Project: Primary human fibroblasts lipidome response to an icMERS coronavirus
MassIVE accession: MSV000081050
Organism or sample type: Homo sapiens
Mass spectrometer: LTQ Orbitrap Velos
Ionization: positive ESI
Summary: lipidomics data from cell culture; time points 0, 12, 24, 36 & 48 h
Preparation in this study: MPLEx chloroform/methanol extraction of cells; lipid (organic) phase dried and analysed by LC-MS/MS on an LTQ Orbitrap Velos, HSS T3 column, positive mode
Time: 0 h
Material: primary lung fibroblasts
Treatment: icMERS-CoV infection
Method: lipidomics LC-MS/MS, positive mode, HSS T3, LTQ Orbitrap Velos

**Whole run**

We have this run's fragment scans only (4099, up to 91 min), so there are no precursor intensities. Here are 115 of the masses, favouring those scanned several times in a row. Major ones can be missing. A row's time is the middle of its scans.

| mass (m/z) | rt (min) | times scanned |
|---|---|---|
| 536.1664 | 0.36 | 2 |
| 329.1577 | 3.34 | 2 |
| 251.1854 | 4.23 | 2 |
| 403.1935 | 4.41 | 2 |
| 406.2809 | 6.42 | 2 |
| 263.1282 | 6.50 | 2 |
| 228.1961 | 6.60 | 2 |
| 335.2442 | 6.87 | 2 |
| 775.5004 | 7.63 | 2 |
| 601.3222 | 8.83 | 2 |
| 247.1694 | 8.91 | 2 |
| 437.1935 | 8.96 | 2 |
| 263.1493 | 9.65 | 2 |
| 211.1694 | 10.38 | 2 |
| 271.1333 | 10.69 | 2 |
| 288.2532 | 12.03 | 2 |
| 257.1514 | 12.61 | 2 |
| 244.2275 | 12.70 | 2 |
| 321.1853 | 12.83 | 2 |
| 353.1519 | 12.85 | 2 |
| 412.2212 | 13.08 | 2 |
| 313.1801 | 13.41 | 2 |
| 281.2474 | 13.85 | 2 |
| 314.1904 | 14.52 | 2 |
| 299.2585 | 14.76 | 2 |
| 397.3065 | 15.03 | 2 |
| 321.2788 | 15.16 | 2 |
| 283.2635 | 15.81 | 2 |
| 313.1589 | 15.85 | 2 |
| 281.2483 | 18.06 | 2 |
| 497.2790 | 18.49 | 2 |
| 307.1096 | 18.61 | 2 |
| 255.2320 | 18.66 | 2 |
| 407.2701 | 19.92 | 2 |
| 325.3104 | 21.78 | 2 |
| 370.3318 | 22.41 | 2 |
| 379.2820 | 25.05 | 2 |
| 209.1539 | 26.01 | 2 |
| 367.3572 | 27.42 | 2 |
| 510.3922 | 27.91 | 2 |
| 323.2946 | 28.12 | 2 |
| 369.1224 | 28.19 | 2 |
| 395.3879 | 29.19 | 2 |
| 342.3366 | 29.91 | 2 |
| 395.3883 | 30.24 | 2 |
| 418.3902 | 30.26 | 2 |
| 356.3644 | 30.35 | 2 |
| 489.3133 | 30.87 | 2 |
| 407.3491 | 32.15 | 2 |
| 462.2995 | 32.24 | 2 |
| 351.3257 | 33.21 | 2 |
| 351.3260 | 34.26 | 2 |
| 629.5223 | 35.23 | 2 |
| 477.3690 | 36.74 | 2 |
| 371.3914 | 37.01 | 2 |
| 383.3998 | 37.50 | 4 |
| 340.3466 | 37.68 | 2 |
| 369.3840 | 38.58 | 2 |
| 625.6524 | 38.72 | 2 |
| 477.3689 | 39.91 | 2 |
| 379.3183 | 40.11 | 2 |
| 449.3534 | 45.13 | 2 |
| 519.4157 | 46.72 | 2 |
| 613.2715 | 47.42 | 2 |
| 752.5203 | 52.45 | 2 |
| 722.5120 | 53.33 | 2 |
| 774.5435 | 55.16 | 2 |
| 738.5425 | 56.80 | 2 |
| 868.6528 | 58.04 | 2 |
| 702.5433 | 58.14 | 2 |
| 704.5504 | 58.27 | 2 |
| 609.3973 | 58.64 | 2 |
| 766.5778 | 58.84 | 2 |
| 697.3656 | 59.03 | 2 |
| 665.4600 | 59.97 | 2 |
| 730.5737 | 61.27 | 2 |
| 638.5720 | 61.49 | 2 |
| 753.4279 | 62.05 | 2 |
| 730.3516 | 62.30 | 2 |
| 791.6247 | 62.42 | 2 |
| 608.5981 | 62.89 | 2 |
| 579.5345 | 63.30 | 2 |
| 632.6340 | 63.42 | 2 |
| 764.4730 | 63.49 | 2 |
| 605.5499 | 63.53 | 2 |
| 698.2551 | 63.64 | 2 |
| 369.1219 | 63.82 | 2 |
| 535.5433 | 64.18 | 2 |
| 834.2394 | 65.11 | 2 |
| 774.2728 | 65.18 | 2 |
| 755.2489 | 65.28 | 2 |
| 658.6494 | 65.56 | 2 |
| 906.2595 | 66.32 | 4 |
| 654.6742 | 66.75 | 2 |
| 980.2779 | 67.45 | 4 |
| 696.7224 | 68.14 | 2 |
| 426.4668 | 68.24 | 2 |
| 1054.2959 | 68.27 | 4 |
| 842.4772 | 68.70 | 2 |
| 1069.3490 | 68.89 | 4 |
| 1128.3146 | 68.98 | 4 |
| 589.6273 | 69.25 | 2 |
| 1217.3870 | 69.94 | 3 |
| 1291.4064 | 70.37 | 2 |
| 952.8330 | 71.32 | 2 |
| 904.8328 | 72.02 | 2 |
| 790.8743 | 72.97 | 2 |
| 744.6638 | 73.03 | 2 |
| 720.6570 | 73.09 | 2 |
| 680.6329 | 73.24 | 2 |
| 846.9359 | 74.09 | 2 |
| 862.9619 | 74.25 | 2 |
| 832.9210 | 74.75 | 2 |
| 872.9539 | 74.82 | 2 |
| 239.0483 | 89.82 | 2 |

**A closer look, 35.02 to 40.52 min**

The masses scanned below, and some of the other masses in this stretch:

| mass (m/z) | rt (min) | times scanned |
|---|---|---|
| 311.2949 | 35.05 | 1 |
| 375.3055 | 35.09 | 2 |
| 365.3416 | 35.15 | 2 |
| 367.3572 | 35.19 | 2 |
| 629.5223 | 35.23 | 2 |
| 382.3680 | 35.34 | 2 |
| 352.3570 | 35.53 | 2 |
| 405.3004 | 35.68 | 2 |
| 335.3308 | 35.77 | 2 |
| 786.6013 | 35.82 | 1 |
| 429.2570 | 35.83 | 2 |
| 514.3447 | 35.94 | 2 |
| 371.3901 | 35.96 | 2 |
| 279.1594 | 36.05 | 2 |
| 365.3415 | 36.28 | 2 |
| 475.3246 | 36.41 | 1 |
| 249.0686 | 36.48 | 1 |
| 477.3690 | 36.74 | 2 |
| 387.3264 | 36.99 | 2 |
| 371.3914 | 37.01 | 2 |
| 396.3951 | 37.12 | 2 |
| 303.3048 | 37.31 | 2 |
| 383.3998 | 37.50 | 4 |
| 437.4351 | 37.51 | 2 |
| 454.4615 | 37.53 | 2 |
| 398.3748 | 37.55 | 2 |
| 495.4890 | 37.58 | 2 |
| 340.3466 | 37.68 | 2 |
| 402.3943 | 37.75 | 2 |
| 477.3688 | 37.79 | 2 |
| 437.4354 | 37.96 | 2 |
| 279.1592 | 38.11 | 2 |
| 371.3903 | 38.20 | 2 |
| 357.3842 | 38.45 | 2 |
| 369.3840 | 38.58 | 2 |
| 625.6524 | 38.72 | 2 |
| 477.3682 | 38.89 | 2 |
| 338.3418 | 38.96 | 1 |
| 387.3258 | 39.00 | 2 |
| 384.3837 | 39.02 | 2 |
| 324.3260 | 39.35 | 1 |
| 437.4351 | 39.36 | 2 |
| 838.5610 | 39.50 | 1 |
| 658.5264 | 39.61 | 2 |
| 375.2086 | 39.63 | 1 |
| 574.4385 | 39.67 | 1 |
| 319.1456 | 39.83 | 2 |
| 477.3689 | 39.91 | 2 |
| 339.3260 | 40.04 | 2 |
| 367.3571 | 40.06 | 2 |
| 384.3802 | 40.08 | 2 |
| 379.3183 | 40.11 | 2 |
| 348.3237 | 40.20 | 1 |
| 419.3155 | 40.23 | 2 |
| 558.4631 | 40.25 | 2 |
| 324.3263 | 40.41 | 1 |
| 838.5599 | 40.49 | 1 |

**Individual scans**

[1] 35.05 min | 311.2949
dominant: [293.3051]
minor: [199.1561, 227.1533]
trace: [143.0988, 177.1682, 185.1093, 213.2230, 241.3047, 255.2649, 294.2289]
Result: Tentative composition C20H39O2+. Some main peaks are unassigned, so the spectrum may be mixed.

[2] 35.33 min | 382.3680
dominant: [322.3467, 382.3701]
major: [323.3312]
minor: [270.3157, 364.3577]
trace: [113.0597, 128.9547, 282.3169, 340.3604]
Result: Likely formula C24H47NO2 ([M+H]+, ion C24H48NO2+). Confidence 0.92.
Assigned peaks: 382.3701: C24H48NO2+ (precursor); 364.3577: C24H46NO+; 323.3312: C22H43O+; 322.3467: C22H44N+; 282.3169: C19H40N+; 270.3157: C18H40N+; 113.0597: C6H9O2+

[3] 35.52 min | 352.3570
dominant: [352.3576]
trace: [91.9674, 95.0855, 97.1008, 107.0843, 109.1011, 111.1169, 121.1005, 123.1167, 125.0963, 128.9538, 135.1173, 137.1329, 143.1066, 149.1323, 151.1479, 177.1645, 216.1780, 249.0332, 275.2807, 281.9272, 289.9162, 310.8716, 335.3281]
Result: The ion is C23H46NO+. Confidence 0.93.
Assigned peaks: 352.3576: C23H46NO+ (precursor); 177.1645: C13H21+; 151.1479: C11H19+; 149.1323: C11H17+; 137.1329: C10H17+; 135.1173: C10H15+; 125.0963: C8H13O+; 123.1167: C9H15+; 121.1005: C9H13+; 111.1169: C8H15+; 109.1011: C8H13+; 97.1008: C7H13+; 95.0855: C7H11+

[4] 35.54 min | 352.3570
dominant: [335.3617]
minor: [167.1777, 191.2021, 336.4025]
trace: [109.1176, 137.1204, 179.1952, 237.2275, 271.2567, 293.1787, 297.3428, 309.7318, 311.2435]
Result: The ion is C23H46NO+. A better scan would help confirm this. Some main peaks are unassigned, so the spectrum may be mixed.

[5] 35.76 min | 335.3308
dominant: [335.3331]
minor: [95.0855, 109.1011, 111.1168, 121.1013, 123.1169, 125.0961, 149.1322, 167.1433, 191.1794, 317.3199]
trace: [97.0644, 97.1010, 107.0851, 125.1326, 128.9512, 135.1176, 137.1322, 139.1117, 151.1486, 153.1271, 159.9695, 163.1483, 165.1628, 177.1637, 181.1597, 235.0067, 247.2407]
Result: Level 3: related to the [M+H-H2O]+ ion of Lactobacillic acid, CCCCCCC1CC1CCCCCCCCCC(=O)O, with +C4H8 (+56.0626 Da). Ion formula C23H43O+. Treat the relationship as a lead only.
Assigned peaks: 335.3331: C23H43O+ (precursor); 317.3199: C23H41+; 191.1794: C14H23+; 181.1597: C12H21O+; 177.1637: C13H21+; 167.1433: C11H19O+; 163.1483: C12H19+; 153.1271: C10H17O+; 151.1486: C11H19+; 149.1322: C11H17+; 139.1117: C9H15O+; 137.1322: C10H17+; 135.1176: C10H15+; 125.1326: C9H17+; 125.0961: C8H13O+; 123.1169: C9H15+; 121.1013: C9H13+; 111.1168: C8H15+; 109.1011: C8H13+; 107.0851: C8H11+; 97.1010: C7H13+; 97.0644: C6H9O+; 95.0855: C7H11+

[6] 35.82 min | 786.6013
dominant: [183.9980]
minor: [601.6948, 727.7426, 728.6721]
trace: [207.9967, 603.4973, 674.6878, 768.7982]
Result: Tentative composition C44H85NO8P+. Some main peaks are unassigned, so the spectrum may be mixed.

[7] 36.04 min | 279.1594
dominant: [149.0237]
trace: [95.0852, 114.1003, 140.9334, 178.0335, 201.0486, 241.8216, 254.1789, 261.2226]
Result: Likely formula C16H22O4 ([M+H]+, ion C16H23O4+). Confidence 0.97. Class: Benzene and substituted derivatives.
Assigned peaks: 149.0237: C8H5O3+; 95.0852: C7H11+

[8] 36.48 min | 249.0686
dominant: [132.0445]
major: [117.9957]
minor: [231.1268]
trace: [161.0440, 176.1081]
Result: Tentative formulas, best first: C12H13N2O2S+, score 0.41.

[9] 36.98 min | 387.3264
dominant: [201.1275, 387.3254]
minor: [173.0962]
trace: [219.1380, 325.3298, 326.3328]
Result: Tentative composition C26H43O2+. Confidence 0.64.
Assigned peaks: 387.3254: C26H43O2+ (precursor); 219.1380: C14H19O2+; 201.1275: C14H17O+; 173.0962: C12H13O+

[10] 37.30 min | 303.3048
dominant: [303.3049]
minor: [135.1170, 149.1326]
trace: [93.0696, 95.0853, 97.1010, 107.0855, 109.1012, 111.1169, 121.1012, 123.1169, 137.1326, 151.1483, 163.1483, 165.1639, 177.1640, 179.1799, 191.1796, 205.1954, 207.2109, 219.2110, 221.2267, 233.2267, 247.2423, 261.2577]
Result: The ion is C22H39+. Confidence 1.00.
Assigned peaks: 303.3049: C22H39+ (precursor); 261.2577: C19H33+; 247.2423: C18H31+; 233.2267: C17H29+; 221.2267: C16H29+; 219.2110: C16H27+; 207.2109: C15H27+; 205.1954: C15H25+; 191.1796: C14H23+; 179.1799: C13H23+; 177.1640: C13H21+; 165.1639: C12H21+; 163.1483: C12H19+; 151.1483: C11H19+; 149.1326: C11H17+; 137.1326: C10H17+; 135.1170: C10H15+; 123.1169: C9H15+; 121.1012: C9H13+; 111.1169: C8H15+; 109.1012: C8H13+; 107.0855: C8H11+; 97.1010: C7H13+; 95.0853: C7H11+; 93.0696: C7H9+
Possible structures for C22H38 [M+H]+ (probability): CCC=CCC=CCC=CCC=CCCCCCCCCC (in silico) 0.11; other 0.89

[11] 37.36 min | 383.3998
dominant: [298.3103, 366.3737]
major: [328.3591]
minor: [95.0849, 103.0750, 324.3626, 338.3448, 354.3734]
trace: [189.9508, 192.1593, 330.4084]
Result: Likely formula C24H50N2O ([M+H]+, ion C24H51N2O+). Confidence 0.75.
Assigned peaks: 366.3737: C24H48NO+; 354.3734: C23H48NO+; 328.3591: C21H46NO+; 324.3626: C22H46N+; 298.3103: C19H40NO+; 95.0849: C7H11+
Possible structures for C24H50N2O [M+H]+ (probability): CCCCCCCCCCCCCCCCCCNCCCCNC(C)=O 0.11; CCCCCCCCCCCCCCCCCCC(=O)NCCCCCN (in silico) 0.07; N-(2-aminoethyl)docosanamide, CCCCCCCCCCCCCCCCCCCCCC(=O)NCCN 0.04; other 0.78

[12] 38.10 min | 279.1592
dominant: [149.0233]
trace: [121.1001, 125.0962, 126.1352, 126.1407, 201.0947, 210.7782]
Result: Likely formula C16H22O4 ([M+H]+, ion C16H23O4+). Confidence 0.97. Class: Benzene and substituted derivatives.
Assigned peaks: 149.0233: C8H5O3+; 125.0962: C8H13O+

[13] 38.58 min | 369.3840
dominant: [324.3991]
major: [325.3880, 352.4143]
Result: Tentative composition C23H49N2O+. Some main peaks are unassigned, so the spectrum may be mixed.

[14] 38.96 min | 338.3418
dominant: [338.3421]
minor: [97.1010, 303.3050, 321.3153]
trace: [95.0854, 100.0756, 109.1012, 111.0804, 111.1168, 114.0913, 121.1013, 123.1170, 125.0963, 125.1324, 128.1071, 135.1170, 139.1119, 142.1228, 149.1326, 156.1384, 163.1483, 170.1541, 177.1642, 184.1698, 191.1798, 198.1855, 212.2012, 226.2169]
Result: FA 22:1 amide, C22H43NO, [M+H]+ (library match). Belongs to fatty acid amide.
Assigned peaks: 338.3421: C22H44NO+ (precursor); 321.3153: C22H41O+; 303.3050: C22H39+; 226.2169: C14H28NO+; 212.2012: C13H26NO+; 198.1855: C12H24NO+; 184.1698: C11H22NO+; 177.1642: C13H21+; 170.1541: C10H20NO+; 163.1483: C12H19+; 156.1384: C9H18NO+; 149.1326: C11H17+; 142.1228: C8H16NO+; 139.1119: C9H15O+; 135.1170: C10H15+; 128.1071: C7H14NO+; 125.1324: C9H17+; 123.1170: C9H15+; 121.1013: C9H13+; 114.0913: C6H12NO+; 111.1168: C8H15+; 109.1012: C8H13+; 97.1010: C7H13+

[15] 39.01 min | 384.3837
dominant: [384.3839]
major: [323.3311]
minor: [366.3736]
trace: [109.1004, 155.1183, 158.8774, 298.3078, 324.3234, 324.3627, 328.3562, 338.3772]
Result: Likely formula C24H49NO2 ([M+H]+, ion C24H50NO2+). Confidence 0.79.
Assigned peaks: 384.3839: C24H50NO2+ (precursor); 366.3736: C24H48NO+; 338.3772: C23H48N+; 328.3562: C21H46NO+; 324.3627: C22H46N+; 323.3311: C22H43O+; 109.1004: C8H13+
Possible structures for C24H49NO2 [M+H]+ (probability): NAE 22:0, CCCCCCCCCCCCCCCCCCCCCC(=O)NCCO 0.29; other 0.71

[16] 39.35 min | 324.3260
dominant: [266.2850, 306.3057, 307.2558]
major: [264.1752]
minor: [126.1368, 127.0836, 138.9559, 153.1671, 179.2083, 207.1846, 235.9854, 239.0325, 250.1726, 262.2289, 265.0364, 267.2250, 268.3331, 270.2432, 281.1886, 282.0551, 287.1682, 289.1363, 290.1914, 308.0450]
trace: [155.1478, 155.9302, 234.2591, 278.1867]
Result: Tentative composition C21H42NO+. Some main peaks are unassigned, so the spectrum may be mixed.

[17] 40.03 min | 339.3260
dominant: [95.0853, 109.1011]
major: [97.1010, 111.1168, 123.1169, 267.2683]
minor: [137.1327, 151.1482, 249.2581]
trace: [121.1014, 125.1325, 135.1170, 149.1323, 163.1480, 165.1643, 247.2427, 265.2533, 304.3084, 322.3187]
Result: Likely formula C22H42O2 ([M+H]+, ion C22H43O2+). Confidence 0.70.
Assigned peaks: 267.2683: C18H35O+; 265.2533: C18H33O+; 249.2581: C18H33+; 165.1643: C12H21+; 163.1480: C12H19+; 151.1482: C11H19+; 149.1323: C11H17+; 137.1327: C10H17+; 135.1170: C10H15+; 125.1325: C9H17+; 123.1169: C9H15+; 121.1014: C9H13+; 111.1168: C8H15+; 109.1011: C8H13+; 97.1010: C7H13+; 95.0853: C7H11+

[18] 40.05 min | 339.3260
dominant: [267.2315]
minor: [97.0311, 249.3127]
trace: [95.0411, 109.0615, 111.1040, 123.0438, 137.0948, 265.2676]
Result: The ion is C22H43O2+. Confidence 0.94.
Assigned peaks: 267.2315: C17H31O2+

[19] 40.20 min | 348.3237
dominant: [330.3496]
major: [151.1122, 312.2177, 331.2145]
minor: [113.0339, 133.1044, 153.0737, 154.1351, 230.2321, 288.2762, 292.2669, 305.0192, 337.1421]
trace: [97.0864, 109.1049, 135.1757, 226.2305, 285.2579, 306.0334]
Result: Fragments with one fitting formula: 113.0339 C4H5N2O2+.

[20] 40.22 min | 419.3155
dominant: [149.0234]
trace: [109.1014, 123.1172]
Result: Likely formula C26H42O4 ([M+H]+, ion C26H43O4+). Confidence 0.96. Class: Benzene and substituted derivatives.
Assigned peaks: 149.0234: C8H5O3+; 123.1172: C9H15+; 109.1014: C8H13+

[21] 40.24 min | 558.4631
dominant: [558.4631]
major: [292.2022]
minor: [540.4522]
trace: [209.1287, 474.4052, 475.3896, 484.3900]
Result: Likely formula C34H59N3O3 ([M+H]+, ion C34H60N3O3+). Confidence 0.95.
Assigned peaks: 558.4631: C34H60N3O3+ (precursor); 540.4522: C34H58N3O2+; 484.3900: C30H50N3O2+; 475.3896: C29H51N2O3+; 474.4052: C29H52N3O2+; 292.2022: C16H26N3O2+; 209.1287: C11H17N2O2+

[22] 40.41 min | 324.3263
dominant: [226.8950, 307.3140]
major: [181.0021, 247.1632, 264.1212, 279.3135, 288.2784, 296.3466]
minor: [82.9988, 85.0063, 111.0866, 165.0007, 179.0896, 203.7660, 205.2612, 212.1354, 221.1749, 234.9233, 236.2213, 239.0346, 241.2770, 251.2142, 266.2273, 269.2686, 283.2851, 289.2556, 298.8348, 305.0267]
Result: Tentative composition C21H42NO+. Another ion of the same compound would help confirm this. Some main peaks are unassigned, so the spectrum may be mixed.

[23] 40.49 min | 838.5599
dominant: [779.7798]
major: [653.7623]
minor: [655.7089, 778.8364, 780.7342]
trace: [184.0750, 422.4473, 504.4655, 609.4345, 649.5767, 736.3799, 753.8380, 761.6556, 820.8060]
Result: Tentative composition C46H81NO10P+. Some main peaks are unassigned, so the spectrum may be mixed.

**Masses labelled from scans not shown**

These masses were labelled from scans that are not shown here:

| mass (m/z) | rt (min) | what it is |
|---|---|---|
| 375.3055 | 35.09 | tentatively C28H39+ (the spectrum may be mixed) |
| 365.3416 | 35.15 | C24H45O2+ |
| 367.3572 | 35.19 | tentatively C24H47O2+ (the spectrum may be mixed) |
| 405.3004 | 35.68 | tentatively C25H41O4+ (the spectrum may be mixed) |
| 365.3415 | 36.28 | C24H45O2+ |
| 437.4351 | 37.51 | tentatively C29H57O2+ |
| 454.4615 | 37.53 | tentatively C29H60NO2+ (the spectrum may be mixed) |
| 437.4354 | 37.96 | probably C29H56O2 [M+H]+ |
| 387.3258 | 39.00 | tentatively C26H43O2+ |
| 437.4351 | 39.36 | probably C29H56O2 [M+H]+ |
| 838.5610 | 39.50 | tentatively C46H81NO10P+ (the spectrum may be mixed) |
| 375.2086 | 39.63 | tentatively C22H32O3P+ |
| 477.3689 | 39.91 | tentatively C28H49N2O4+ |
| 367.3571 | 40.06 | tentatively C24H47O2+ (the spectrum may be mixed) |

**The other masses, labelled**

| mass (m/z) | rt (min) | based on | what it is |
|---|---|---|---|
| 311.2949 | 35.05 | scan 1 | tentatively C20H39O2+ (the spectrum may be mixed) |
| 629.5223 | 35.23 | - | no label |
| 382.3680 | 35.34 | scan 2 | probably C24H47NO2 [M+H]+ |
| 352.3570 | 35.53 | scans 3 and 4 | C23H46NO+ |
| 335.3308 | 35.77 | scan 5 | C23H43O+ |
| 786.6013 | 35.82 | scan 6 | tentatively C44H85NO8P+ (the spectrum may be mixed) |
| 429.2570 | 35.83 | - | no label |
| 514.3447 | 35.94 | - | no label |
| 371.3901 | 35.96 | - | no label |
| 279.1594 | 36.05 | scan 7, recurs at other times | probably C16H22O4 [M+H]+ (perhaps background, or a peak's tail) |
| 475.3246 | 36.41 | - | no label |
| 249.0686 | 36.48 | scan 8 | no label |
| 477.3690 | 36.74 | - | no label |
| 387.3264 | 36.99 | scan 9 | tentatively C26H43O2+ |
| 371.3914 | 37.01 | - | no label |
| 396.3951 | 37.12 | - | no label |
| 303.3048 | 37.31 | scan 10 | C22H39+ |
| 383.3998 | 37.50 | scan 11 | probably C24H50N2O [M+H]+ |
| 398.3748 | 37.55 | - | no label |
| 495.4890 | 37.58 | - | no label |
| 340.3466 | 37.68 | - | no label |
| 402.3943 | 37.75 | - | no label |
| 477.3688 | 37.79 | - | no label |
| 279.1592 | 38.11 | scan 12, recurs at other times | probably C16H22O4 [M+H]+ (perhaps background, or a peak's tail) |
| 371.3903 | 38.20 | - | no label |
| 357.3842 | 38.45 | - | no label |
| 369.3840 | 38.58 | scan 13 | tentatively C23H49N2O+ (the spectrum may be mixed) |
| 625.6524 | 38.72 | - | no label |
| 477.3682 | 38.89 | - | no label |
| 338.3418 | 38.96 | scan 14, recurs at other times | putatively FA 22:1 amide, C22H43NO [M+H]+, usually a lab contaminant (perhaps background, or a peak's tail) |
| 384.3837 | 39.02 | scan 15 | probably C24H49NO2 [M+H]+ |
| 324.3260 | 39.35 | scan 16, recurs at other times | tentatively C21H42NO+ (the spectrum may be mixed) (perhaps background, or a peak's tail) |
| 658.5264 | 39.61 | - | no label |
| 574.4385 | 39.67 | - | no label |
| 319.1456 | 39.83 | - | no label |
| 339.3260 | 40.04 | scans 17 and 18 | probably C22H42O2 [M+H]+ |
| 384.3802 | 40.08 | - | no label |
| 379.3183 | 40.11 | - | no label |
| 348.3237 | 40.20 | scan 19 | no label |
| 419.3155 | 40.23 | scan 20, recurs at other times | probably C26H42O4 [M+H]+ (perhaps background, or a peak's tail) |
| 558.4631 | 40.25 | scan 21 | probably C34H59N3O3 [M+H]+ |
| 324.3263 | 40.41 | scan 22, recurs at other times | tentatively C21H42NO+ (the spectrum may be mixed) (perhaps background, or a peak's tail) |
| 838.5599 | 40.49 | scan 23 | tentatively C46H81NO10P+ (the spectrum may be mixed) |